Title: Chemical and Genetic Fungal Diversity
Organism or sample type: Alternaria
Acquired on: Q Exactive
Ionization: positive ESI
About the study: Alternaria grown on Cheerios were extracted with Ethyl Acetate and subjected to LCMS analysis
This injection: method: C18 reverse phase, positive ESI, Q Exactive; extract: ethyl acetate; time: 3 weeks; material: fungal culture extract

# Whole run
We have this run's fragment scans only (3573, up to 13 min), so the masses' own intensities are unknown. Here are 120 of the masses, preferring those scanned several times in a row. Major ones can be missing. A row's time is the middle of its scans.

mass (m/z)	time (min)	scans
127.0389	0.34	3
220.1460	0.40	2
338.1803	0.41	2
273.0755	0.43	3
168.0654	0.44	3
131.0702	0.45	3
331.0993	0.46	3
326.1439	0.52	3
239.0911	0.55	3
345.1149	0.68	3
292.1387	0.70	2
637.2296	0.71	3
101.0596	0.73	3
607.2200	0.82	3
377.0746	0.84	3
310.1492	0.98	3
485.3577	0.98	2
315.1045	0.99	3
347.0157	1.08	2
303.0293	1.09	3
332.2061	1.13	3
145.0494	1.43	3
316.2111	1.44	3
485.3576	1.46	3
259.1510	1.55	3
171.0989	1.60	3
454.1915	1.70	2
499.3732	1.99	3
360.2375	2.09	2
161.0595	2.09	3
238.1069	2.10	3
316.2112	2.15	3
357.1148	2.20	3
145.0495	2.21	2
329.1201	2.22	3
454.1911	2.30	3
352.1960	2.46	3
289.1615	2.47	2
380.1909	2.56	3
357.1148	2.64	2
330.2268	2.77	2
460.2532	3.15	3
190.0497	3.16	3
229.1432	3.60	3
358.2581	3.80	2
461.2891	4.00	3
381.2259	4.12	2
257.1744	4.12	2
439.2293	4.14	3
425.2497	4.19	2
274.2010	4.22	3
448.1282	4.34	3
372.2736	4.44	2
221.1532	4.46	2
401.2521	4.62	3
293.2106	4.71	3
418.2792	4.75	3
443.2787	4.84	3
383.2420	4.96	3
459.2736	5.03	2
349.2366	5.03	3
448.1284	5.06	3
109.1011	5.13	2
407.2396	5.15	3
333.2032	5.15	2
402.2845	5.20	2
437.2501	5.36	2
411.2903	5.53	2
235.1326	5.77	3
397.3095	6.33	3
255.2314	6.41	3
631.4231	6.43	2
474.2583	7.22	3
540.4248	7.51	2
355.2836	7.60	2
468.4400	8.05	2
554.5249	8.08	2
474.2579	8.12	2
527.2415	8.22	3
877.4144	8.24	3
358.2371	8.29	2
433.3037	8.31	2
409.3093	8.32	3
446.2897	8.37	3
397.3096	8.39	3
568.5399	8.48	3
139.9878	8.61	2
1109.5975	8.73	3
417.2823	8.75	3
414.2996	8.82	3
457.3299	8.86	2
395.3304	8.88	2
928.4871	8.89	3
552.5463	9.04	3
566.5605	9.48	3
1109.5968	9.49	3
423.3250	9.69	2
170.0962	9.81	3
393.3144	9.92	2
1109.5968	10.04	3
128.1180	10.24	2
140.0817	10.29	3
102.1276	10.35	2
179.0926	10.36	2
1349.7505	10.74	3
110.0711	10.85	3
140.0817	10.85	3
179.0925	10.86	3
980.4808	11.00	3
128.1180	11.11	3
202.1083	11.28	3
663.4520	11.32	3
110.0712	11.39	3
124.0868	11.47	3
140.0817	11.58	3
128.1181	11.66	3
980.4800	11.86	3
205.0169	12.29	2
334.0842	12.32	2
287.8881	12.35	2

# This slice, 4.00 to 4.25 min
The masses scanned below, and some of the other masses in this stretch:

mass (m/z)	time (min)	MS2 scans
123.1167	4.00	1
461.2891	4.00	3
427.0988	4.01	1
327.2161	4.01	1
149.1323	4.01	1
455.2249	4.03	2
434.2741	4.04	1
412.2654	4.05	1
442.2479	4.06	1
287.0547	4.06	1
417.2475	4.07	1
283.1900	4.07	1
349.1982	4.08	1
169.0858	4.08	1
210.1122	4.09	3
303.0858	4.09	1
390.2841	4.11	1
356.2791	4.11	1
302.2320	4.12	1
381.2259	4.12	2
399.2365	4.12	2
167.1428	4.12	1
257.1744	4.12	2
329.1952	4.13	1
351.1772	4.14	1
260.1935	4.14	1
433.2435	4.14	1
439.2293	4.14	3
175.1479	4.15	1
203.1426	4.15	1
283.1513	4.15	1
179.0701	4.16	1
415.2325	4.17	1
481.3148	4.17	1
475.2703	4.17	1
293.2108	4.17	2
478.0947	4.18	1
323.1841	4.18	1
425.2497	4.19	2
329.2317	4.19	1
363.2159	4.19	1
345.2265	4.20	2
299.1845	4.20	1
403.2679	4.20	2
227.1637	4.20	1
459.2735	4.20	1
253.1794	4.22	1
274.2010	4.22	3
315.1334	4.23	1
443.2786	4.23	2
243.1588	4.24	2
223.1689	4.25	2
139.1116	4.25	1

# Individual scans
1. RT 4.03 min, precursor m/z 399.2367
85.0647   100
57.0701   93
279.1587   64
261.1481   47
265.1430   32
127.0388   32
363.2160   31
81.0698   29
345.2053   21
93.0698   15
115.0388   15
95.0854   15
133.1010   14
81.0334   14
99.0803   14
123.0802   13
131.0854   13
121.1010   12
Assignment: Ion formula probably C21H35O7+. Estimated probability 0.65.
Annotated peaks:
  57.0701: C4H9+
  81.0334: C5H5O+
  81.0698: C6H9+
  85.0647: C5H9O+
  93.0698: C7H9+
  95.0854: C7H11+
  99.0803: C6H11O+
  115.0388: C5H7O3+
  123.0802: C8H11O+
  127.0388: C6H7O3+
  131.0854: C10H11+
  133.1010: C10H13+
  265.1430: C15H21O4+
  279.1587: C16H23O4+
  345.2053: C21H29O4+ (3 H2O lost)
  363.2160: C21H31O5+ (2 H2O lost)

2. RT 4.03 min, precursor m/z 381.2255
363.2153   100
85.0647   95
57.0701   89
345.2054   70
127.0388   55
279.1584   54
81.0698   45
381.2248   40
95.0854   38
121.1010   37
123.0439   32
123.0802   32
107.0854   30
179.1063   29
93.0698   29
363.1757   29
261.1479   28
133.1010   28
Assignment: Likely formula C21H32O6 ([M+H]+, ion C21H33O6+). A better scan would help confirm this. Estimated probability 0.73.
Annotated peaks:
  57.0701: C4H9+
  81.0698: C6H9+
  85.0647: C5H9O+
  93.0698: C7H9+
  95.0854: C7H11+
  107.0854: C8H11+
  123.0439: C7H7O2+
  123.0802: C8H11O+
  127.0388: C6H7O3+
  133.1010: C10H13+
  179.1063: C11H15O2+
  261.1479: C16H21O3+
  279.1584: C16H23O4+
  345.2054: C21H29O4+ (2 H2O lost)
  363.2153: C21H31O5+ (H2O lost)
  381.2248: C21H33O6+ precursor

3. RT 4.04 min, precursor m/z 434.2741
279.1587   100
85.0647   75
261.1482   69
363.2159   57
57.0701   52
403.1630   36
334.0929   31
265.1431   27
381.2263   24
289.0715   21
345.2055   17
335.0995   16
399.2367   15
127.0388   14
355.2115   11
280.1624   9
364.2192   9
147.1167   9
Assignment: Ion formula probably C21H40NO8+. This ion alone may not settle the call. Some main peaks are unassigned, so the spectrum may be mixed.

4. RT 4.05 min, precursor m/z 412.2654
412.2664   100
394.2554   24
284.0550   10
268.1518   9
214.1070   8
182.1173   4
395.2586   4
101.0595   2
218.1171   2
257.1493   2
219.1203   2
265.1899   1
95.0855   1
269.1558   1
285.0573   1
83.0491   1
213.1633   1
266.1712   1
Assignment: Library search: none. Formula: undetermined. Precursor loses H2O to 394.2554. Fragments with one fitting formula: 101.0595 C5H9O2+.

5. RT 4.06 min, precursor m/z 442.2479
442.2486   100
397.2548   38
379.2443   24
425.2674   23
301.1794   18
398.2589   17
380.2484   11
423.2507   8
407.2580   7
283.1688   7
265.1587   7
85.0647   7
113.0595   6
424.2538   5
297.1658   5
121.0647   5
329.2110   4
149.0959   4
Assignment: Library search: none. Formula: undetermined. Fragments with one fitting formula: 149.0959 C10H13O+, 121.0647 C8H9O+, 113.0595 C6H9O2+, 85.0647 C5H9O+.

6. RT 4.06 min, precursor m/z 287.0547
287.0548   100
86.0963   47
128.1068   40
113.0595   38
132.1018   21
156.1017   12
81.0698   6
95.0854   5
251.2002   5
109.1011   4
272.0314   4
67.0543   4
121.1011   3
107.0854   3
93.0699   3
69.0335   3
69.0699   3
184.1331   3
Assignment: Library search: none. Formula: undetermined. Fragments with one fitting formula: 132.1018 C6H14NO2+, 86.0963 C5H12N+, 81.0698 C6H9+, 69.0699 C5H9+, 69.0335 C4H5O+, 67.0543 C5H7+. Possible markers: 86.0963 (leucine or isoleucine immonium).

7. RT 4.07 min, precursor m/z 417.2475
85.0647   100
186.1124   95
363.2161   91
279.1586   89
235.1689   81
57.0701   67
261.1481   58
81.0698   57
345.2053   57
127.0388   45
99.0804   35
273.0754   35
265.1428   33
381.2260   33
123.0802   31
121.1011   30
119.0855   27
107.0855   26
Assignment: Ion formula probably C21H37O8+. Estimated probability 0.89.
Annotated peaks:
  57.0701: C4H9+
  81.0698: C6H9+
  85.0647: C5H9O+
  99.0804: C6H11O+
  107.0855: C8H11+
  119.0855: C9H11+
  123.0802: C8H11O+
  127.0388: C6H7O3+
  235.1689: C15H23O2+
  345.2053: C21H29O4+
  363.2161: C21H31O5+ (3 H2O lost)
  381.2260: C21H33O6+ (2 H2O lost)

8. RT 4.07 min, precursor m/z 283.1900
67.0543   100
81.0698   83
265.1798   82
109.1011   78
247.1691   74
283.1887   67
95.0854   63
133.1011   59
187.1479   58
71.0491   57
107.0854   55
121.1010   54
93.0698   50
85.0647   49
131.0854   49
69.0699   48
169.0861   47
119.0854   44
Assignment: Ion formula C16H27O4+; adduct and structure open. Estimated probability 1.00.
Annotated peaks:
  67.0543: C5H7+
  69.0699: C5H9+
  71.0491: C4H7O+
  81.0698: C6H9+
  85.0647: C5H9O+
  93.0698: C7H9+
  95.0854: C7H11+
  107.0854: C8H11+
  109.1011: C8H13+
  119.0854: C9H11+
  131.0854: C10H11+
  133.1011: C10H13+
  169.0861: C9H13O3+
  187.1479: C14H19+
  247.1691: C16H23O2+ (2 H2O lost)
  265.1798: C16H25O3+ (H2O lost)
  283.1887: C16H27O4+ precursor

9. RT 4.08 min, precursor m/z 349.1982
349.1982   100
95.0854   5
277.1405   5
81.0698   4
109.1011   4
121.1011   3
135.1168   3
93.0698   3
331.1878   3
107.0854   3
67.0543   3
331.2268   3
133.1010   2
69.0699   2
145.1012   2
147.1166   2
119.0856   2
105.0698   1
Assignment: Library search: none. Formula: undetermined. Precursor loses H2O to 331.1878. Fragments with one fitting formula: 147.1166 C11H15+, 145.1012 C11H13+, 135.1168 C10H15+, 133.1010 C10H13+, 119.0856 C9H11+, 109.1011 C8H13+, 107.0854 C8H11+, 105.0698 C8H9+, 95.0854 C7H11+, 93.0698 C7H9+, 81.0698 C6H9+, 69.0699 C5H9+, 67.0543 C5H7+.

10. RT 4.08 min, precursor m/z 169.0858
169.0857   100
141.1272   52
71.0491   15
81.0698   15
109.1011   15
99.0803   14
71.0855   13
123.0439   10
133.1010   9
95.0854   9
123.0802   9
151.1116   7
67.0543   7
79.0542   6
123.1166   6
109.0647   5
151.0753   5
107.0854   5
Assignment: Ion formula C9H13O3+; adduct and structure open. Estimated probability 0.99.
Annotated peaks:
  67.0543: C5H7+
  71.0491: C4H7O+ (C5H6O2 lost)
  71.0855: C5H11+ (C4H2O3 lost)
  79.0542: C6H7+ (C3H6O3 lost)
  81.0698: C6H9+ (C3H4O3 lost)
  95.0854: C7H11+ (C2H2O3 lost)
  99.0803: C6H11O+ (C3H2O2 lost)
  107.0854: C8H11+ (CH2O3 lost)
  109.0647: C7H9O+ (C2H4O2 lost)
  123.0439: C7H7O2+ (C2H6O lost)
  123.0802: C8H11O+ (CH2O2 lost)
  151.0753: C9H11O2+ (H2O lost)
  169.0857: C9H13O3+ precursor

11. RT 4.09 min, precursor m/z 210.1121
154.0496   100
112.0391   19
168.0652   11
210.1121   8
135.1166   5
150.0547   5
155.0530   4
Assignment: Likely formula C11H15NO3 ([M+H]+, ion C11H16NO3+). Estimated probability 0.86.
Annotated peaks:
  112.0391: C5H6NO2+ (C6H10O lost)
  135.1166: C10H15+ (CHNO3 lost)
  150.0547: C8H8NO2+ (C3H8O lost)
  154.0496: C7H8NO3+ (C4H8 lost)
  168.0652: C8H10NO3+ (C3H6 lost)
  210.1121: C11H16NO3+ precursor

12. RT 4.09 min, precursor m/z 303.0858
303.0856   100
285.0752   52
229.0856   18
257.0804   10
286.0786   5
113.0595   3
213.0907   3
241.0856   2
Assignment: Likely formula C16H14O6 ([M+H]+, ion C16H15O6+). Estimated probability 0.94.
Annotated peaks:
  113.0595: C6H9O2+
  213.0907: C14H13O2+ (C2H2O4 lost)
  229.0856: C14H13O3+ (C2H2O3 lost)
  241.0856: C15H13O3+ (CH2O3 lost)
  257.0804: C15H13O4+ (CH2O2 lost)
  285.0752: C16H13O5+ (H2O lost)
  303.0856: C16H15O6+ precursor

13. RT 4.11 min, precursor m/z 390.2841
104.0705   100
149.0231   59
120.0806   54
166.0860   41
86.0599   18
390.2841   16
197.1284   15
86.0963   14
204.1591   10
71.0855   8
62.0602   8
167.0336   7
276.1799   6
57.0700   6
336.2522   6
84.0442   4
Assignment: Ion formula C20H40NO6+; adduct and structure open. This ion alone may not settle the call. Estimated probability 0.92.
Annotated peaks:
  57.0700: C4H9+
  62.0602: C2H8NO+
  71.0855: C5H11+
  84.0442: C4H6NO+
  86.0599: C4H8NO+
  86.0963: C5H12N+
  104.0705: C4H10NO2+
  120.0806: C8H10N+
  149.0231: C8H5O3+
  166.0860: C9H12NO2+
  167.0336: C8H7O4+
  204.1591: C10H22NO3+
  276.1799: C13H26NO5+
  336.2522: C20H34NO3+ (3 H2O lost)
  390.2841: C20H40NO6+ precursor

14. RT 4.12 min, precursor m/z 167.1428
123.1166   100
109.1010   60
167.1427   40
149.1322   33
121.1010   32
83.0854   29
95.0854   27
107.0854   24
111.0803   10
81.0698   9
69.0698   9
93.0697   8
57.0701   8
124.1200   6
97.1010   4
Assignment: Ion formula C11H19O+; adduct and structure open. Estimated probability 1.00.
Annotated peaks:
  57.0701: C4H9+
  69.0698: C5H9+ (C6H10O lost)
  81.0698: C6H9+ (C5H10O lost)
  83.0854: C6H11+ (C5H8O lost)
  93.0697: C7H9+ (C4H10O lost)
  95.0854: C7H11+ (C4H8O lost)
  97.1010: C7H13+ (C4H6O lost)
  107.0854: C8H11+ (C3H8O lost)
  109.1010: C8H13+ (C3H6O lost)
  111.0803: C7H11O+ (C4H8 lost)
  123.1166: C9H15+ (C2H4O lost)
  149.1322: C11H17+ (H2O lost)
  167.1427: C11H19O+ precursor

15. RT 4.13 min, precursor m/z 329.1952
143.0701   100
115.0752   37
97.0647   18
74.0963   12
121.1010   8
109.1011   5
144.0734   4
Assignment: Ion formula probably C17H29O6+. Estimated probability 0.85.
Annotated peaks:
  97.0647: C6H9O+
  109.1011: C8H13+
  115.0752: C6H11O2+
  143.0701: C7H11O3+

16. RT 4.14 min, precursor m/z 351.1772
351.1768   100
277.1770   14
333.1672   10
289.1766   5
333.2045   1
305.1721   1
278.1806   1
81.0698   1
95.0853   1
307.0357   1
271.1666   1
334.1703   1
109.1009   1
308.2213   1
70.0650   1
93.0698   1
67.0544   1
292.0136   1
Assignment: Likely formula C17H28O6 ([M+Na]+, ion C17H28NaO6+). Estimated probability 0.99.
Annotated peaks:
  67.0544: C5H7+
  81.0698: C6H9+
  93.0698: C7H9+
  95.0853: C7H11+
  109.1009: C8H13+
  271.1666: C16H24NaO2+ (CH4O4 lost)
  277.1770: C15H26NaO3+ (C2H2O3 lost)
  289.1766: C16H26NaO3+ (CH2O3 lost)
  305.1721: C16H26NaO4+ (CH2O2 lost)
  333.1672: C17H26NaO5+ (H2O lost)
  351.1768: C17H28NaO6+ precursor

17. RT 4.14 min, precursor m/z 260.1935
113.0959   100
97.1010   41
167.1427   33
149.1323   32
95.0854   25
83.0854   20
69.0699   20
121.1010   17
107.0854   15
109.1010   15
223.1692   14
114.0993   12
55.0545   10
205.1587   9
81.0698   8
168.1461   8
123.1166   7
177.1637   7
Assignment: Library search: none. Formula: undetermined. Fragments with one fitting formula: 55.0545 C4H7+.

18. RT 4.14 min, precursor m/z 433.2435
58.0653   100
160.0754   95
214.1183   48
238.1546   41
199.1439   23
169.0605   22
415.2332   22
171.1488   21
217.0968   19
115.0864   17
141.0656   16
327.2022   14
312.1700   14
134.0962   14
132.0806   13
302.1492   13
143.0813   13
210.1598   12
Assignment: [M+H]+ of C22H32N4O5; a weak lead is CC(C)CC1NC(=O)C(C)N(C)C(=O)CNC(=O)C(C(O)c2ccccc2)N(C)C1=O or something close to it. Estimated probability 0.66. Likely class: Carboxylic acids and derivatives.
Annotated peaks:
  58.0653: C3H8N+
  115.0864: C5H11N2O+
  132.0806: C9H10N+
  134.0962: C9H12N+
  141.0656: C6H9N2O2+
  143.0813: C6H11N2O2+
  160.0754: C10H10NO+
  169.0605: C7H9N2O3+
  171.1488: C9H19N2O+
  199.1439: C10H19N2O2+
  210.1598: C11H20N3O+
  214.1183: C9H16N3O3+
  217.0968: C12H13N2O2+
  238.1546: C12H20N3O2+
  302.1492: C16H20N3O3+
  312.1700: C18H22N3O2+
  327.2022: C15H27N4O4+
  415.2332: C22H31N4O4+ (H2O lost)

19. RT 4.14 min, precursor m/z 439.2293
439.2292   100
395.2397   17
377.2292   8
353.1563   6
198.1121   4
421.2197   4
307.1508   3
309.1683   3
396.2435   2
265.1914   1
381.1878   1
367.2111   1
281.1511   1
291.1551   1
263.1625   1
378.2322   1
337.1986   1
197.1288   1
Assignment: Likely formula C21H36O8 ([M+Na]+, ion C21H36NaO8+). Estimated probability 0.89.
Annotated peaks:
  307.1508: C15H24NaO5+
  309.1683: C17H25O5+
  337.1986: C17H30NaO5+
  353.1563: C16H26NaO7+ (C5H10O lost)
  367.2111: C20H31O6+
  377.2292: C20H34NaO5+ (CH2O3 lost)
  381.1878: C18H30NaO7+ (C3H6O lost)
  395.2397: C20H36NaO6+ (CO2 lost)
  421.2197: C21H34NaO7+ (H2O lost)
  439.2292: C21H36NaO8+ precursor

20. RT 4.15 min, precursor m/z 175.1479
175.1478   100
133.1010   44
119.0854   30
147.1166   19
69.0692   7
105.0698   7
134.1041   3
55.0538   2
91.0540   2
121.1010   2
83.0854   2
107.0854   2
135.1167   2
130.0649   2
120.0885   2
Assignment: Ion formula C13H19+; adduct and structure open. Estimated probability 1.00.
Candidates for C13H20O [M+H-H2O]+, with the chance of each:
  2,5,5-trimethyl-1,3,6,7-tetrahydronaphthalen-2-ol, CC1(O)CC=C2C(=CCCC2(C)C)C1, p=0.12
  CC1=CC2=CC(O)CC(C)(C)C2CC1 (in silico), p=0.03
  other, p=0.85
Annotated peaks:
  55.0538: C4H7+
  69.0692: C5H9+
  83.0854: C6H11+ (C7H8 lost)
  91.0540: C7H7+ (C6H12 lost)
  105.0698: C8H9+ (C5H10 lost)
  107.0854: C8H11+ (C5H8 lost)
  119.0854: C9H11+ (C4H8 lost)
  133.1010: C10H13+ (C3H6 lost)
  135.1167: C10H15+ (C3H4 lost)
  147.1166: C11H15+ (C2H4 lost)
  175.1478: C13H19+ precursor

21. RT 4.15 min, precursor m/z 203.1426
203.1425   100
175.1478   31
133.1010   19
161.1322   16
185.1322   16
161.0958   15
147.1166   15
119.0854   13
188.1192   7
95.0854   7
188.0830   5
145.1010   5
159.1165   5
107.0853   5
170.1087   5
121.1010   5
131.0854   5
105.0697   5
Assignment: Ion formula C14H19O+; adduct and structure open. Estimated probability 1.00.
Annotated peaks:
  95.0854: C7H11+
  105.0697: C8H9+ (C6H10O lost)
  107.0853: C8H11+ (C6H8O lost)
  119.0854: C9H11+ (C5H8O lost)
  131.0854: C10H11+ (C4H8O lost)
  133.1010: C10H13+ (C4H6O lost)
  145.1010: C11H13+ (C3H6O lost)
  147.1166: C11H15+ (C3H4O lost)
  159.1165: C12H15+ (C2H4O lost)
  161.0958: C11H13O+ (C3H6 lost)
  161.1322: C12H17+ (C2H2O lost)
  170.1087: C13H14+•
  175.1478: C13H19+ (CO lost)
  185.1322: C14H17+ (H2O lost)
  188.1192: C13H16O+•
  203.1425: C14H19O+ precursor

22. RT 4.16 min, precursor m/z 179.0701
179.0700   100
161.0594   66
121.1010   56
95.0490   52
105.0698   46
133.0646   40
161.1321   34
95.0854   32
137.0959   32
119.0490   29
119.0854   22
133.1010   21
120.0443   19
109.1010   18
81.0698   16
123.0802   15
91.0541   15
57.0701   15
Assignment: Likely formula C10H10O3 ([M+H]+, ion C10H11O3+). Estimated probability 0.84.
Annotated peaks:
  81.0698: C6H9+ (C4H2O3 lost)
  91.0541: C7H7+ (C3H4O3 lost)
  95.0490: C6H7O+ (C4H4O2 lost)
  95.0854: C7H11+ (C3O3 lost)
  105.0698: C8H9+ (C2H2O3 lost)
  119.0490: C8H7O+ (C2H4O2 lost)
  123.0802: C8H11O+ (C2O2 lost)
  133.0646: C9H9O+ (CH2O2 lost)
  161.0594: C10H9O2+ (H2O lost)
  179.0700: C10H11O3+ precursor

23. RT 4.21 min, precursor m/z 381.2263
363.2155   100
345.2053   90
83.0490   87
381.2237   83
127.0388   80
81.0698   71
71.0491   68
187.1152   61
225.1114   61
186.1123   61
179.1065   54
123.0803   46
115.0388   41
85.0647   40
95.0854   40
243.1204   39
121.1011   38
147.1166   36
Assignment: Ion formula probably C21H33O6+. A better scan would help confirm this. Estimated probability 0.90.
Annotated peaks:
  71.0491: C4H7O+
  81.0698: C6H9+
  83.0490: C5H7O+
  85.0647: C5H9O+
  95.0854: C7H11+
  115.0388: C5H7O3+
  123.0803: C8H11O+
  127.0388: C6H7O3+
  147.1166: C11H15+
  179.1065: C11H15O2+
  225.1114: C12H17O4+
  345.2053: C21H29O4+ (2 H2O lost)
  363.2155: C21H31O5+ (H2O lost)
  381.2237: C21H33O6+ precursor

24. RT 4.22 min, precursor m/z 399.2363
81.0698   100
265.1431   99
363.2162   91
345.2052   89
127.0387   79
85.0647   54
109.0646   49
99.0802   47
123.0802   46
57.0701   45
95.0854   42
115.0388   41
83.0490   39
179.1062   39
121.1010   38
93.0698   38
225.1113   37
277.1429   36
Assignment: Ion formula probably C21H35O7+. Estimated probability 0.53.
Annotated peaks:
  57.0701: C4H9+
  81.0698: C6H9+
  83.0490: C5H7O+
  85.0647: C5H9O+
  93.0698: C7H9+
  95.0854: C7H11+
  99.0802: C6H11O+
  109.0646: C7H9O+
  115.0388: C5H7O3+
  123.0802: C8H11O+
  127.0387: C6H7O3+
  179.1062: C11H15O2+
  225.1113: C12H17O4+
  265.1431: C15H21O4+
  345.2052: C21H29O4+ (3 H2O lost)
  363.2162: C21H31O5+ (2 H2O lost)

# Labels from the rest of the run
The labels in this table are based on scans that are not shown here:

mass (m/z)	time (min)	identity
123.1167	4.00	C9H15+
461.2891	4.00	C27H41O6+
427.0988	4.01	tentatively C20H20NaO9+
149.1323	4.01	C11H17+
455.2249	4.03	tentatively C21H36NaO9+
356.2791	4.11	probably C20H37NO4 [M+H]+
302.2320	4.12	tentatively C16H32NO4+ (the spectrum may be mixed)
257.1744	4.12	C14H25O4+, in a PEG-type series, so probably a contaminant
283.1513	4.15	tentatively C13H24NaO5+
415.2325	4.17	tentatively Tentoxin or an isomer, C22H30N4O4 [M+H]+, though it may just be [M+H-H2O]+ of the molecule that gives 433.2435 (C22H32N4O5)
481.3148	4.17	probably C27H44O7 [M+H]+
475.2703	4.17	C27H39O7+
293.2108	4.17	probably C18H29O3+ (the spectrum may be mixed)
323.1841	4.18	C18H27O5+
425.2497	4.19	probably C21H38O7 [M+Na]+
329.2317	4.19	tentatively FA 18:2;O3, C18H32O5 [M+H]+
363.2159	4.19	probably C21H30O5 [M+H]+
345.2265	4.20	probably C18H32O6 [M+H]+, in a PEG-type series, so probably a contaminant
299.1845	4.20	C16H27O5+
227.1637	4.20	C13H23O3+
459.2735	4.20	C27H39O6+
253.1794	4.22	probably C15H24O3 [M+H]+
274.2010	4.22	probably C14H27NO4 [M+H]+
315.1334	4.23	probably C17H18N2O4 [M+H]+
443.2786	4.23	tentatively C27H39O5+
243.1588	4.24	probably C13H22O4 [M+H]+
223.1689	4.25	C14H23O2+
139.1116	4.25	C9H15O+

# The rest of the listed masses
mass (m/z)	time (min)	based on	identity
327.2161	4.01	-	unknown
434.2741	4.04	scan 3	tentatively C21H40NO8+ (the spectrum may be mixed)
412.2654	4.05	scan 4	unknown
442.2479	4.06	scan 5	unknown
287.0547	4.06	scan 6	unknown
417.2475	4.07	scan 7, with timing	probably [M+H]+ of the molecule that gives 439.2293 (C21H36O8)
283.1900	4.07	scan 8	C16H27O4+
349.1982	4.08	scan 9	unknown
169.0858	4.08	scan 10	C9H13O3+
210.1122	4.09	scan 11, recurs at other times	probably C11H15NO3 [M+H]+ (perhaps background, or a peak's tail)
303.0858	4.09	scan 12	probably C16H14O6 [M+H]+
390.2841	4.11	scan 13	probably C20H40NO6+
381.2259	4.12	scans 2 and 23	probably C21H32O6 [M+H]+
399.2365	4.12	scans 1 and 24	tentatively C21H35O7+
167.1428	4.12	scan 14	C11H19O+
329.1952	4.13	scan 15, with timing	probably [M+H]+ of the molecule that gives 351.1772 (C17H28O6)
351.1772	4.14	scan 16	probably C17H28O6 [M+Na]+
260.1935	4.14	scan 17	unknown
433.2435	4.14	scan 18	tentatively CC(C)CC1NC(=O)C(C)N(C)C(=O)CNC(=O)C(C(O)c2ccccc2)N(C)C1=O or an isomer, C22H32N4O5 [M+H]+
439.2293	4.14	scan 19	probably C21H36O8 [M+Na]+
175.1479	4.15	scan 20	C13H19+
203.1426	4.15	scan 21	C14H19O+
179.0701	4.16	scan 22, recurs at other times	probably C10H10O3 [M+H]+ (perhaps background, or a peak's tail)
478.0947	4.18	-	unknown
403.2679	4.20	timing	probably [M+H]+ of the molecule that gives 425.2497 (C21H38O7)

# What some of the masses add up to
- At 4.14 min, 2 masses probably come from one molecule, C17H28O6: 351.1772 [M+Na]+ and 329.1952 [M+H]+.
- At 4.14 min, 2 masses probably come from one molecule, C21H36O8: 439.2293 [M+Na]+ and 417.2475 [M+H]+.
- At 4.19 min, 2 masses probably come from one molecule, C21H38O7: 425.2497 [M+Na]+ and 403.2679 [M+H]+.